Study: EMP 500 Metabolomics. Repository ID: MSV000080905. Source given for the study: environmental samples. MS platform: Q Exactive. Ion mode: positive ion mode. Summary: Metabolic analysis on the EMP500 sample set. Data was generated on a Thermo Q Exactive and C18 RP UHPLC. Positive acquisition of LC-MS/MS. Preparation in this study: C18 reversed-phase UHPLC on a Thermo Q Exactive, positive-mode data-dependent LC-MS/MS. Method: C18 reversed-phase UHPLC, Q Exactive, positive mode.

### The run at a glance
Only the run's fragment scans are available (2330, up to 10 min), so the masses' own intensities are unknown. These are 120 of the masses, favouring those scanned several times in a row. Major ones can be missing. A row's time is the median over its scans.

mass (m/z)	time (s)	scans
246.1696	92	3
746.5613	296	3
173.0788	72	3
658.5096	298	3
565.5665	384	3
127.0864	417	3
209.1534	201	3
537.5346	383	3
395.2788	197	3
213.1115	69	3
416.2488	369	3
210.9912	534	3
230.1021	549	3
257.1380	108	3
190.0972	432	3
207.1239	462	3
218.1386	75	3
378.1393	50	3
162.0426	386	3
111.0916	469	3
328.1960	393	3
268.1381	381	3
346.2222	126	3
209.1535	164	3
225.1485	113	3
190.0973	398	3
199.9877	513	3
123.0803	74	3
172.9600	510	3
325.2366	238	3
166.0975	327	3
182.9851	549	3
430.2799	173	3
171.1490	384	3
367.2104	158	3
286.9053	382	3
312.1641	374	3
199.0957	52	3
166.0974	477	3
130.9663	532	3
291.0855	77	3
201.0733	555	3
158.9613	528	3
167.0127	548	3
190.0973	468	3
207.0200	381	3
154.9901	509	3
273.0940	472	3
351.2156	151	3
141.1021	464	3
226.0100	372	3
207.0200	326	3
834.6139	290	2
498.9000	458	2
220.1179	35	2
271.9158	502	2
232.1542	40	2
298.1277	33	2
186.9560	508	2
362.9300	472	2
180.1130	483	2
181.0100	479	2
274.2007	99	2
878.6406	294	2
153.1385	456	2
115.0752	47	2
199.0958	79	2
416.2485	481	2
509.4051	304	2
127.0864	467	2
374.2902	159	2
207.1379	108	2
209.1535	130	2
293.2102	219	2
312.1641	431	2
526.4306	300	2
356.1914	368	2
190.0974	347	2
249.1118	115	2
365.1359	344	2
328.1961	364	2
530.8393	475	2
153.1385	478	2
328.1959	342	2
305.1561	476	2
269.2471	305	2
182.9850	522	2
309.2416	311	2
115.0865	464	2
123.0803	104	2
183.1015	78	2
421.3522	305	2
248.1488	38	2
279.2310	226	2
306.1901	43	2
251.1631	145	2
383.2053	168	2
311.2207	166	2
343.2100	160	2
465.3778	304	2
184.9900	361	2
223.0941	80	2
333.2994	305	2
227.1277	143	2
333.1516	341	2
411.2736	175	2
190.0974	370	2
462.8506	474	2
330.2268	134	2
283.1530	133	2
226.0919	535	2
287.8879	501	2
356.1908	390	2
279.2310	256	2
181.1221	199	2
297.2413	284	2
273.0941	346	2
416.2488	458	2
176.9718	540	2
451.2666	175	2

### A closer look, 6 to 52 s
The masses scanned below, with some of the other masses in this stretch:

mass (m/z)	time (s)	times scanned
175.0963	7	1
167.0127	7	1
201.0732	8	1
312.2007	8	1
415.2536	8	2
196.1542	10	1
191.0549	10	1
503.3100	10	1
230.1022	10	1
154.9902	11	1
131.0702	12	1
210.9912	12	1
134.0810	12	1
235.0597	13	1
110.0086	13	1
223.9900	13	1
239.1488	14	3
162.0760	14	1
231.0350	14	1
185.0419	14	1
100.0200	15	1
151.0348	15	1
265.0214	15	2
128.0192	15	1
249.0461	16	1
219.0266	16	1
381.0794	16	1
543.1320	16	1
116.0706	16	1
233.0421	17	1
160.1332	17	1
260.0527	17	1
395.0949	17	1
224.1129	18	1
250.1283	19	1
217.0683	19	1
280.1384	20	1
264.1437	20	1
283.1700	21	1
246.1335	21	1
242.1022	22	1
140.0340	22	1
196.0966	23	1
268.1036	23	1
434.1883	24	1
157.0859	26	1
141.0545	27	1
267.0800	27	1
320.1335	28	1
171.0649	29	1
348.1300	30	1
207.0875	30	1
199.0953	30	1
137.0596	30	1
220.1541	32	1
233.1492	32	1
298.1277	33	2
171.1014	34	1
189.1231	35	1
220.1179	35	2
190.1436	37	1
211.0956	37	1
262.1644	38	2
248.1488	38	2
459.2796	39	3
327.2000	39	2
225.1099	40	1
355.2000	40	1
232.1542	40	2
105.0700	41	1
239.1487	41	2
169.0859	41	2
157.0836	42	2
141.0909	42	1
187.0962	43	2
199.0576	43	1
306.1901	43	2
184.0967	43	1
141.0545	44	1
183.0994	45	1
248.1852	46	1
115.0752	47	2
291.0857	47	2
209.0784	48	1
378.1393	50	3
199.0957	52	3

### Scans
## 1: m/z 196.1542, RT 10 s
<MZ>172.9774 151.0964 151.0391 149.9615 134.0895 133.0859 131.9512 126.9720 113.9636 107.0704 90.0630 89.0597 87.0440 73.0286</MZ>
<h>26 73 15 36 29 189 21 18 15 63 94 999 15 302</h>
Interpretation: Tentatively 2-[2-(2-Ethoxyethoxy)ethoxy]ethanol, CCOCCOCCOCCO (C8H18O4, [M+NH4]+). (p = 0.67). Likely class: Organooxygen compounds.
Peaks: 73.0286 C3H5O2+; 89.0597 C4H9O2+; 107.0704 C4H11O3+ (C4H11NO lost); 133.0859 C6H13O3+; 151.0964 C6H15O4+ (C2H7N lost)
Possible structures for C8H18O4 [M+NH4]+ (probability): 0.67 2-[2-(2-Ethoxyethoxy)ethoxy]ethanol, CCOCCOCCOCCO; 0.33 none of these

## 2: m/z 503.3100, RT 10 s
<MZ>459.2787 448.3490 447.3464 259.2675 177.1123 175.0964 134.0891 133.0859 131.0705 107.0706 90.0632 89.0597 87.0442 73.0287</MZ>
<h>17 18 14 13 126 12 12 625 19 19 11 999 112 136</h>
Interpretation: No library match. Ranked ion formulas (unconfirmed): C28H43N2O6+, score 0.28. Fragments with one fitting formula: 133.0859 C6H13O3+, 89.0597 C4H9O2+, 87.0442 C4H7O2+, 73.0287 C3H5O2+.

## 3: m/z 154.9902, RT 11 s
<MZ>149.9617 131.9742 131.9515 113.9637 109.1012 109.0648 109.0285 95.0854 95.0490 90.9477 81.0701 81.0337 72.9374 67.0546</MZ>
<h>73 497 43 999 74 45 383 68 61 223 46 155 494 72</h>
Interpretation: Likely iron adduct ion: FeC4H7N2O+. (p = 0.93)

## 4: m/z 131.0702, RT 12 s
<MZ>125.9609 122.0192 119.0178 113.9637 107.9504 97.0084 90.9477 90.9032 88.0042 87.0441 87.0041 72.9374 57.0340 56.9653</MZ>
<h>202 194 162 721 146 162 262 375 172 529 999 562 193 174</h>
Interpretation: Ion formula probably C6H11O3+. A better scan would help confirm this. Much of the strong signal is not assigned to this ion.

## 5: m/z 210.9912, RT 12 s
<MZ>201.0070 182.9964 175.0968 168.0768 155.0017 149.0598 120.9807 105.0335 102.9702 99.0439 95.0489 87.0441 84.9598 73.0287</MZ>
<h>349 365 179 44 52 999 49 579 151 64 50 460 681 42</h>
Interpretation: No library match. No confident formula. Neutral losses: CO to 182.9964. Fragments with one fitting formula: 87.0441 C4H7O2+.

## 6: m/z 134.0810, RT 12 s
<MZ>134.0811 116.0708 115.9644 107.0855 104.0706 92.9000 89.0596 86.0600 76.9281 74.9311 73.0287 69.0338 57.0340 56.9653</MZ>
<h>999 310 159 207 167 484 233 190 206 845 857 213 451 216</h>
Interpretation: The ion is C5H12NO3+.

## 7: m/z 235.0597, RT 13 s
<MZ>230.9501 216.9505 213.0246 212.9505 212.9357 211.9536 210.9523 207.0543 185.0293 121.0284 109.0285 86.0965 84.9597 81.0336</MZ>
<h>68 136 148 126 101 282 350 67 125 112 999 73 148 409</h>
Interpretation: Likely Cirsiumaldehyde, O=Cc1ccc(COCc2ccc(C=O)o2)o1 or a close isomer (C12H10O5, [M+H]+). (p = 0.76).
Peaks: 81.0336 C5H5O+ (C7H6O4 lost); 109.0285 C6H5O2+ (C6H6O3 lost); 121.0284 C7H5O2+ (C5H6O3 lost)
Possible structures for C12H10O5 [M+H]+ (probability): 0.18 Cirsiumaldehyde, O=Cc1ccc(COCc2ccc(C=O)o2)o1; 0.04 OC12C=CC=CC13OC1(O)C=CC=CC1(O2)O3; 0.78 none of these

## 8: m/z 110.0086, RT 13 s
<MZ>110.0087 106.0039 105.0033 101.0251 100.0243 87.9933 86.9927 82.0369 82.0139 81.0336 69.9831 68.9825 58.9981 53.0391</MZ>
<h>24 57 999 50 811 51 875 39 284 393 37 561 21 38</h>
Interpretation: Likely magnesium adduct ion: MgC3H4NO2+. (p = 0.96)

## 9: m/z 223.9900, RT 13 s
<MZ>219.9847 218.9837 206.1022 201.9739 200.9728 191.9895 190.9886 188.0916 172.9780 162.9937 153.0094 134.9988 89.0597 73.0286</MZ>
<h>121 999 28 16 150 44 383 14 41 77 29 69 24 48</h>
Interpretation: Likely metal adduct ion. (p = 0.58)

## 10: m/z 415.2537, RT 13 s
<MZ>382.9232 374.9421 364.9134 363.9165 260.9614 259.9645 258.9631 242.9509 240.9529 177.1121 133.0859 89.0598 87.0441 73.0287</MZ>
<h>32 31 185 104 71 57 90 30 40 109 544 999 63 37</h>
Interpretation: Likely Nonaethylene glycol, OCCOCCOCCOCCOCCOCCOCCOCCOCCO or a close isomer (C18H38O10, [M+H]+). A better scan would help confirm this. (p = 0.70).
Peaks: 87.0441 C4H7O2+; 89.0598 C4H9O2+; 133.0859 C6H13O3+; 177.1121 C8H17O4+
Possible structures for C18H38O10 [M+H]+ (probability): 0.38 Nonaethylene glycol, OCCOCCOCCOCCOCCOCCOCCOCCOCCO; 0.04 OCCOCCOCCOCC(COCCO)COCCOCCOCCO; 0.04 OCCOCCOCCOCCOCCOCC(O)CCC(CO)(CO)CO; 0.54 none of these

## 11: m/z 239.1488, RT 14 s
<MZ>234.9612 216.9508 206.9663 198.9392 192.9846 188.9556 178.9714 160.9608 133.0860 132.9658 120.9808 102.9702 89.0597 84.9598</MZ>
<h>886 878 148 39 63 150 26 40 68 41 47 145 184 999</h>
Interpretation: The ion is C10H23O6+. Much of the strong signal is not assigned to this ion.

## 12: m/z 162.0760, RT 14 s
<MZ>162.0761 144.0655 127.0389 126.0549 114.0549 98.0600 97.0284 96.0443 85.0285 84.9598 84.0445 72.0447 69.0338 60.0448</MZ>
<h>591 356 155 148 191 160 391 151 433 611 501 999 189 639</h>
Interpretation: [M+H-H2O]+ of C6H13NO5; a weak lead is 2-amino-3,4,5,6-tetrahydroxyhexanal, NC(C=O)C(O)C(O)C(O)CO or something close to it. (p = 0.57). Likely class: Organooxygen compounds.
Peaks: 60.0448 C2H6NO+ (C4H6O3 lost); 69.0338 C4H5O+ (C2H7NO3 lost); 72.0447 C3H6NO+ (C3H6O3 lost); 84.0445 C4H6NO+ (C2H6O3 lost); 85.0285 C4H5O2+ (C2H7NO2 lost); 96.0443 C5H6NO+; 97.0284 C5H5O2+; 98.0600 C5H8NO+ (CH2O2 + H2O lost); 114.0549 C5H8NO2+ (CH4O2 lost); 126.0549 C6H8NO2+ (2 H2O lost); 127.0389 C6H7O3+ (H2O + NH3 lost); 144.0655 C6H10NO3+ (H2O lost); 162.0761 precursor

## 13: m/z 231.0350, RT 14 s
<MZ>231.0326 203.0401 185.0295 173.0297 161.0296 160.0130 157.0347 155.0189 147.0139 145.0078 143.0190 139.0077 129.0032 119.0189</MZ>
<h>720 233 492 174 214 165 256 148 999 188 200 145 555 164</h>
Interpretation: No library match. No confident formula. Neutral losses: CO to 203.0401, CH2O2 to 185.0295, C2H2O3 to 157.0347.

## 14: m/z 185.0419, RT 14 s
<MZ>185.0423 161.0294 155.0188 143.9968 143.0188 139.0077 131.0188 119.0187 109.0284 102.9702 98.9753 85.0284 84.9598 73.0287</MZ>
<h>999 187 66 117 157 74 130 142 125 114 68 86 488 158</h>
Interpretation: Ion formula probably C6H10NaO5+. A better scan would help confirm this. Much of the strong signal is not assigned to this ion.

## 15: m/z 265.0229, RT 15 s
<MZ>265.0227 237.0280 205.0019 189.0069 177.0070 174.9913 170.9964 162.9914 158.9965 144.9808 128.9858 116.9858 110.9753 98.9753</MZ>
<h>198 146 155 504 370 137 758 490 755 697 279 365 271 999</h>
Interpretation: Likely calcium adduct ion: CaC7H13O8+. (p = 0.97)

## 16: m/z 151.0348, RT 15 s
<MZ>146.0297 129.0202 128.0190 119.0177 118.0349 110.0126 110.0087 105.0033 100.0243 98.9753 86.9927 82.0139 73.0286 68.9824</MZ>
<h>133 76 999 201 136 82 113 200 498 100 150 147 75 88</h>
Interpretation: Likely magnesium adduct ion: MgC5H7N2O2+. (p = 0.79)

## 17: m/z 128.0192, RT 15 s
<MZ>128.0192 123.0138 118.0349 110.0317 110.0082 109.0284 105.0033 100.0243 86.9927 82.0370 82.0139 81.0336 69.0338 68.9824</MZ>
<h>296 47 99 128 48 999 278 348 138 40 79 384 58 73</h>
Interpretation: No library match. No confident formula. Neutral losses: CO to 100.0243.

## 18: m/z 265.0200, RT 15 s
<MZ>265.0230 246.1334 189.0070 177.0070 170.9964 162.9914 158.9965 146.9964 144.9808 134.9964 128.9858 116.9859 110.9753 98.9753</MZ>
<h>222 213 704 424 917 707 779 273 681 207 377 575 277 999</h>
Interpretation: Likely calcium adduct ion: CaC11H13O3S+. (p = 0.60)

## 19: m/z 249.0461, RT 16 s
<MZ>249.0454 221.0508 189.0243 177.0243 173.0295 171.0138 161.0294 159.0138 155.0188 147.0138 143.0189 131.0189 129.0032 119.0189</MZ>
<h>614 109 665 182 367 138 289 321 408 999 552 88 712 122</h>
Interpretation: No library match. No confident formula. Neutral losses: CO to 221.0508, C2H4O2 to 189.0243.

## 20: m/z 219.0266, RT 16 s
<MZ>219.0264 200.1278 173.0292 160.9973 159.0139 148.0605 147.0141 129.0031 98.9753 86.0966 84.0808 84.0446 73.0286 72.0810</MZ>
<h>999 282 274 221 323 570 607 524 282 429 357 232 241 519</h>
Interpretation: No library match. No confident formula. Fragments with one fitting formula: 84.0446 C4H6NO+, 73.0286 C3H5O2+.

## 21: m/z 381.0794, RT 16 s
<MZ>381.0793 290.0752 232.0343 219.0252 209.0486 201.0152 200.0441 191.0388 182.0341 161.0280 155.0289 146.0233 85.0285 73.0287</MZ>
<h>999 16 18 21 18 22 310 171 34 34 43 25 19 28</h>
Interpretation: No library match. No confident formula. Fragments with one fitting formula: 85.0285 C4H5O2+, 73.0287 C3H5O2+.

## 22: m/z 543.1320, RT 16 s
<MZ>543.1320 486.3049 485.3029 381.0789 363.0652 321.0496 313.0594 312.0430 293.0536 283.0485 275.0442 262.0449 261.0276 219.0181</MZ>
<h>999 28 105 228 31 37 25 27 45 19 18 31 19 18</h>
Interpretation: The ion is C21H28NaO15+. A better scan would help confirm this.

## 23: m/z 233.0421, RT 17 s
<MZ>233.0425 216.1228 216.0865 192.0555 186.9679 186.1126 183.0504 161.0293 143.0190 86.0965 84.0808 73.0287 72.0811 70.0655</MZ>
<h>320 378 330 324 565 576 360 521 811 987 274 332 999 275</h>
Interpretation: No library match. No confident formula. Fragments with one fitting formula: 84.0808 C5H10N+, 73.0287 C3H5O2+, 72.0811 C4H10N+, 70.0655 C4H8N+.

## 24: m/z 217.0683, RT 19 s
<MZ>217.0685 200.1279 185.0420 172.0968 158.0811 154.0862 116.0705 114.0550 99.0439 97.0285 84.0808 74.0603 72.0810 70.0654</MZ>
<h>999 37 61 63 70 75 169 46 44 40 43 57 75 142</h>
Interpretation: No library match. No confident formula. Neutral losses: CH4O to 185.0420. Fragments with one fitting formula: 114.0550 C5H8NO2+, 74.0603 C3H8NO+, 70.0654 C4H8N+.

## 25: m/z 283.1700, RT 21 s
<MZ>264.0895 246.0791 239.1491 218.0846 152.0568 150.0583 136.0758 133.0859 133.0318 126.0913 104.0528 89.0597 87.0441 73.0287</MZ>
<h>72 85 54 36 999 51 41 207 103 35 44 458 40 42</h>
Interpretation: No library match. No confident formula. Fragments with one fitting formula: 133.0859 C6H13O3+, 89.0597 C4H9O2+.

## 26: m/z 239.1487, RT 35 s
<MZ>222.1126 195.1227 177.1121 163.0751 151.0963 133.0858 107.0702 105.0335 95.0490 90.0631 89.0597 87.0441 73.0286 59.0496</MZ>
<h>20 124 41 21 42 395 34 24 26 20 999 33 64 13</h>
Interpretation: [M+H]+ of C10H22O6, probably pentaethylene glycol, OCCOCCOCCOCCOCCO. (p = 0.87). Likely class: Organooxygen compounds.
Peaks: 73.0286 C3H5O2+; 89.0597 C4H9O2+ (piece *CCOCCO); 133.0858 C6H13O3+ (piece *CCOCCOCCO); 151.0963 C6H15O4+ (piece *OCCOCCOCCO); 177.1121 C8H17O4+ (piece *CCOCCOCCOCCO); 195.1227 C8H19O5+ (C2H4O lost)
Possible structures for C10H22O6 [M+H]+ (probability): 0.87 pentaethylene glycol, OCCOCCOCCOCCOCCO; 0.13 none of these

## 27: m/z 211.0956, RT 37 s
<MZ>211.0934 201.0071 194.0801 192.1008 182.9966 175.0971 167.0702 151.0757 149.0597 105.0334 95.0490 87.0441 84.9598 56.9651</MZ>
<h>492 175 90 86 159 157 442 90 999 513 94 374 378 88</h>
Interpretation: Tentatively 2-(2-Hydroxyethoxy)ethyl benzoate, O=C(OCCOCCO)c1ccccc1 (C11H14O4, [M+H]+). (p = 0.66). Likely class: Benzene and substituted derivatives. A better scan would help confirm this.
Peaks: 87.0441 C4H7O2+ (C7H8O2 lost); 95.0490 C6H7O+ (C5H8O3 lost); 105.0334 C7H5O+ (C4H10O3 lost); 149.0597 C9H9O2+ (C2H6O2 lost); 151.0757 C9H11O2+ (C2H4O2 lost); 167.0702 C9H11O3+ (C2H4O lost)
Possible structures for C11H14O4 [M+H]+ (probability): 0.66 2-(2-Hydroxyethoxy)ethyl benzoate, O=C(OCCOCCO)c1ccccc1; 0.34 none of these

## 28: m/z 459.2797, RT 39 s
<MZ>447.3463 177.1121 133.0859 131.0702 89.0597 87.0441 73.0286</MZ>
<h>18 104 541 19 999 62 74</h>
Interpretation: Tentatively decaethylene glycol, OCCOCCOCCOCCOCCOCCOCCOCCOCCOCCO (C20H42O11, [M+H]+). (p = 0.67). Likely class: Organooxygen compounds.
Peaks: 73.0286 C3H5O2+; 87.0441 C4H7O2+; 89.0597 C4H9O2+; 133.0859 C6H13O3+; 177.1121 C8H17O4+
Possible structures for C20H42O11 [M+H]+ (probability): 0.67 decaethylene glycol, OCCOCCOCCOCCOCCOCCOCCOCCOCCOCCO; 0.33 none of these

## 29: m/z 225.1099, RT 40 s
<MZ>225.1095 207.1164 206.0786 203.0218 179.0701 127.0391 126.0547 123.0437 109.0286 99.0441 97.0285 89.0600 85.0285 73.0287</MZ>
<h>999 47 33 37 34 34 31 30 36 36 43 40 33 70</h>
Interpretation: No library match. No confident formula. Fragments with one fitting formula: 99.0441 C5H7O2+, 89.0600 C4H9O2+, 85.0285 C4H5O2+, 73.0287 C3H5O2+.

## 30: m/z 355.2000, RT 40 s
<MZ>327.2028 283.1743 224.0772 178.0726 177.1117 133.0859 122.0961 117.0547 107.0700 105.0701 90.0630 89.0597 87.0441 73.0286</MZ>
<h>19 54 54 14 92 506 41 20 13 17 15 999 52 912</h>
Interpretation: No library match. No confident formula. Fragments with one fitting formula: 133.0859 C6H13O3+, 89.0597 C4H9O2+, 87.0441 C4H7O2+, 73.0286 C3H5O2+.

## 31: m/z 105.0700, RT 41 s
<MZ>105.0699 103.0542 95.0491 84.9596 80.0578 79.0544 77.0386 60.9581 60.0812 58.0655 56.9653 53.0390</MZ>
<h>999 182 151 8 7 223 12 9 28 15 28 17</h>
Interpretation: The ion is C8H9+. Possibly formed in the source.

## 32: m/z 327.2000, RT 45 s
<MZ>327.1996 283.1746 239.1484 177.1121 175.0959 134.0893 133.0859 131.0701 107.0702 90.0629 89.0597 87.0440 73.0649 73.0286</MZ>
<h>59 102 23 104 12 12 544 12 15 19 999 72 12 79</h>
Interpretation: [M+H]+ of C14H30O8, probably heptaethylene glycol, OCCOCCOCCOCCOCCOCCOCCO. (p = 0.74). Likely class: Organooxygen compounds.
Peaks: 73.0286 C3H5O2+; 87.0440 C4H7O2+; 89.0597 C4H9O2+ (piece *CCOCCO); 133.0859 C6H13O3+ (piece *CCOCCOCCO); 177.1121 C8H17O4+ (piece *CCOCCOCCOCCO); 283.1746 C12H27O7+ (C2H4O lost); 327.1996 precursor
Possible structures for C14H30O8 [M+H]+ (probability): 0.74 heptaethylene glycol, OCCOCCOCCOCCOCCOCCOCCO; 0.26 none of these

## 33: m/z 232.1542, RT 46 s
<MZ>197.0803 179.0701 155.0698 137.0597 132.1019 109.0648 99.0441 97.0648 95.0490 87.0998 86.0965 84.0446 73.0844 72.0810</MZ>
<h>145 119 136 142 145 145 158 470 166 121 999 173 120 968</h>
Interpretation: The ion is C11H22NO4+. A better scan would help confirm this. (p = 0.93).
Peaks: 95.0490 C6H7O+; 97.0648 C6H9O+ (C5H13NO3 lost); 99.0441 C5H7O2+ (C6H15NO2 lost); 109.0648 C7H9O+; 137.0597 C8H9O2+; 155.0698 C8H11O3+

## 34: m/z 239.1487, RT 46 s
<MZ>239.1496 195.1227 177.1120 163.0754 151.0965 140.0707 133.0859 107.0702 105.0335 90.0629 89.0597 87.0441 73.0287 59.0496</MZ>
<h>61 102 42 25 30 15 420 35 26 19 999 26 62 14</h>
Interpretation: [M+H]+ of C10H22O6, probably pentaethylene glycol, OCCOCCOCCOCCOCCO. (p = 0.87). Likely class: Organooxygen compounds.
Peaks: 73.0287 C3H5O2+; 89.0597 C4H9O2+ (piece *CCOCCO); 133.0859 C6H13O3+ (piece *CCOCCOCCO); 177.1120 C8H17O4+ (piece *CCOCCOCCOCCO); 195.1227 C8H19O5+ (C2H4O lost); 239.1496 precursor
Possible structures for C10H22O6 [M+H]+ (probability): 0.87 pentaethylene glycol, OCCOCCOCCOCCOCCO; 0.13 none of these

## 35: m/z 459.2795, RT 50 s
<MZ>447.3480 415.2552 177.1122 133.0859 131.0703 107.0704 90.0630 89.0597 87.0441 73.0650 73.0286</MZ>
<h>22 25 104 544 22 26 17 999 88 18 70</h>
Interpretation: Tentatively decaethylene glycol, OCCOCCOCCOCCOCCOCCOCCOCCOCCOCCO (C20H42O11, [M+H]+). (p = 0.67). Likely class: Organooxygen compounds.
Peaks: 73.0286 C3H5O2+; 87.0441 C4H7O2+; 89.0597 C4H9O2+; 133.0859 C6H13O3+; 177.1122 C8H17O4+
Possible structures for C20H42O11 [M+H]+ (probability): 0.67 decaethylene glycol, OCCOCCOCCOCCOCCOCCOCCOCCOCCOCCO; 0.33 none of these

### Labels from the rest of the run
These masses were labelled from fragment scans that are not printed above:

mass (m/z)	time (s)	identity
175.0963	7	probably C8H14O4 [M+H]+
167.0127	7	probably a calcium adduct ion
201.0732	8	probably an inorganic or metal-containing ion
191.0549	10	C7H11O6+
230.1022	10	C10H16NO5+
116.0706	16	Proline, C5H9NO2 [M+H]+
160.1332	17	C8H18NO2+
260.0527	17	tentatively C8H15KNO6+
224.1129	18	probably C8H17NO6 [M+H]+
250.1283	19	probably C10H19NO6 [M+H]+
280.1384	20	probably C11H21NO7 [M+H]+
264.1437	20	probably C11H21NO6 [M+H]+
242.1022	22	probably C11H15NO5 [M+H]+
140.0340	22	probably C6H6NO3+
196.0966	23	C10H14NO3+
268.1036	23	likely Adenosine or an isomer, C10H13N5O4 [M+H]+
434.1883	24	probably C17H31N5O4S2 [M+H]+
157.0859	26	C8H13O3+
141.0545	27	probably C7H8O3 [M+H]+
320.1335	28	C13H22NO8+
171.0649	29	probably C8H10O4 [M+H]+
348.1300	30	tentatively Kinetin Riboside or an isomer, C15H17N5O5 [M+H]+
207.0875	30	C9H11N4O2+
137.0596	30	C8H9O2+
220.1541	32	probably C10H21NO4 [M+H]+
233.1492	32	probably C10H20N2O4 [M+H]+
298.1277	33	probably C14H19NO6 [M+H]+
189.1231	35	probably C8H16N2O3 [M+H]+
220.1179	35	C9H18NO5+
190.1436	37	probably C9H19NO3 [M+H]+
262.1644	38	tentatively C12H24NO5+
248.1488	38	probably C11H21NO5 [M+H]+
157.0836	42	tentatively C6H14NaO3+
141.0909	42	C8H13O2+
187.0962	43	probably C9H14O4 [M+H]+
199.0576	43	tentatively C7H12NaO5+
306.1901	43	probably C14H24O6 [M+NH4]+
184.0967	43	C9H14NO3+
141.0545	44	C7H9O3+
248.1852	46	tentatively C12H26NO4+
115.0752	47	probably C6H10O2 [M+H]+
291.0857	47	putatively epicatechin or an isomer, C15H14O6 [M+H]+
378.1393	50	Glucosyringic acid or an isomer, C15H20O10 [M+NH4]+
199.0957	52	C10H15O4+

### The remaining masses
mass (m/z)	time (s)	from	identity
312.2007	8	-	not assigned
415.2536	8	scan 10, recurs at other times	likely Nonaethylene glycol or an isomer, C18H38O10 [M+H]+, usually a lab contaminant (perhaps background, or a peak's tail)
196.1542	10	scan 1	tentatively 2-[2-(2-Ethoxyethoxy)ethoxy]ethanol, C8H18O4 [M+NH4]+, usually a lab contaminant
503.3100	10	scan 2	not assigned
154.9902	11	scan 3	probably an iron adduct ion
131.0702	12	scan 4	tentatively C6H11O3+ (the spectrum may be mixed)
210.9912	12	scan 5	not assigned
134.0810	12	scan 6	probably C5H12NO3+
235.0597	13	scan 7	likely Cirsiumaldehyde or an isomer, C12H10O5 [M+H]+
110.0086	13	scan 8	probably a magnesium adduct ion
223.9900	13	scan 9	probably a metal adduct ion
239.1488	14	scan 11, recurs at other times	probably C10H23O6+ (the spectrum may be mixed) (perhaps background, or a peak's tail)
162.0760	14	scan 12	tentatively 2-amino-3,4,5,6-tetrahydroxyhexanal or an isomer, C6H13NO5 [M+H-H2O]+
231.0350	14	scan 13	not assigned
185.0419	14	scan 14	tentatively C6H10NaO5+ (the spectrum may be mixed)
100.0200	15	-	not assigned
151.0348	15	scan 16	probably a magnesium adduct ion
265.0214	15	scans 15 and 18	probably a calcium adduct ion
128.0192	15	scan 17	not assigned
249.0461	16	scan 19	not assigned
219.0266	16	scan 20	not assigned
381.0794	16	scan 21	not assigned
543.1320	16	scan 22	probably C21H28NaO15+
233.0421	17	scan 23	not assigned
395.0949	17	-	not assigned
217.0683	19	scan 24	not assigned
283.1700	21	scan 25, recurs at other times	not assigned (perhaps background, or a peak's tail)
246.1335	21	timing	probably [M+H-H2O]+ of the molecule that gives 264.1437 (C11H21NO6)
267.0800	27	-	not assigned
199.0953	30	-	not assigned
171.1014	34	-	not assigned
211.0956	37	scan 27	tentatively 2-(2-Hydroxyethoxy)ethyl benzoate, C11H14O4 [M+H]+, usually a lab contaminant
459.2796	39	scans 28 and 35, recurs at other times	tentatively decaethylene glycol, C20H42O11 [M+H]+, usually a lab contaminant (perhaps background, or a peak's tail)
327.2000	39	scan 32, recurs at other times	likely heptaethylene glycol, C14H30O8 [M+H]+, usually a lab contaminant (perhaps background, or a peak's tail)
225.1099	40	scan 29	not assigned
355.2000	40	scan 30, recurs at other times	not assigned (perhaps background, or a peak's tail)
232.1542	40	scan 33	probably C11H22NO4+
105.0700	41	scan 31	probably C8H9+
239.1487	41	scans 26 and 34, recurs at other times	likely pentaethylene glycol, C10H22O6 [M+H]+, usually a lab contaminant (perhaps background, or a peak's tail)
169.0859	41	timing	probably [M+H-H2O]+ of the molecule that gives 187.0962 (C9H14O4)
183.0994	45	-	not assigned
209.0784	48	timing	probably [M+Na]+ of the molecule that gives 187.0962 (C9H14O4)

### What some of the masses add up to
- At 20 s, 2 masses probably come from one molecule, C11H21NO6: 264.1437 [M+H]+ and 246.1335 [M+H-H2O]+.
- At 43 s, 3 masses probably come from one molecule, C9H14O4: 187.0962 [M+H]+, 209.0784 [M+Na]+ and 169.0859 [M+H-H2O]+.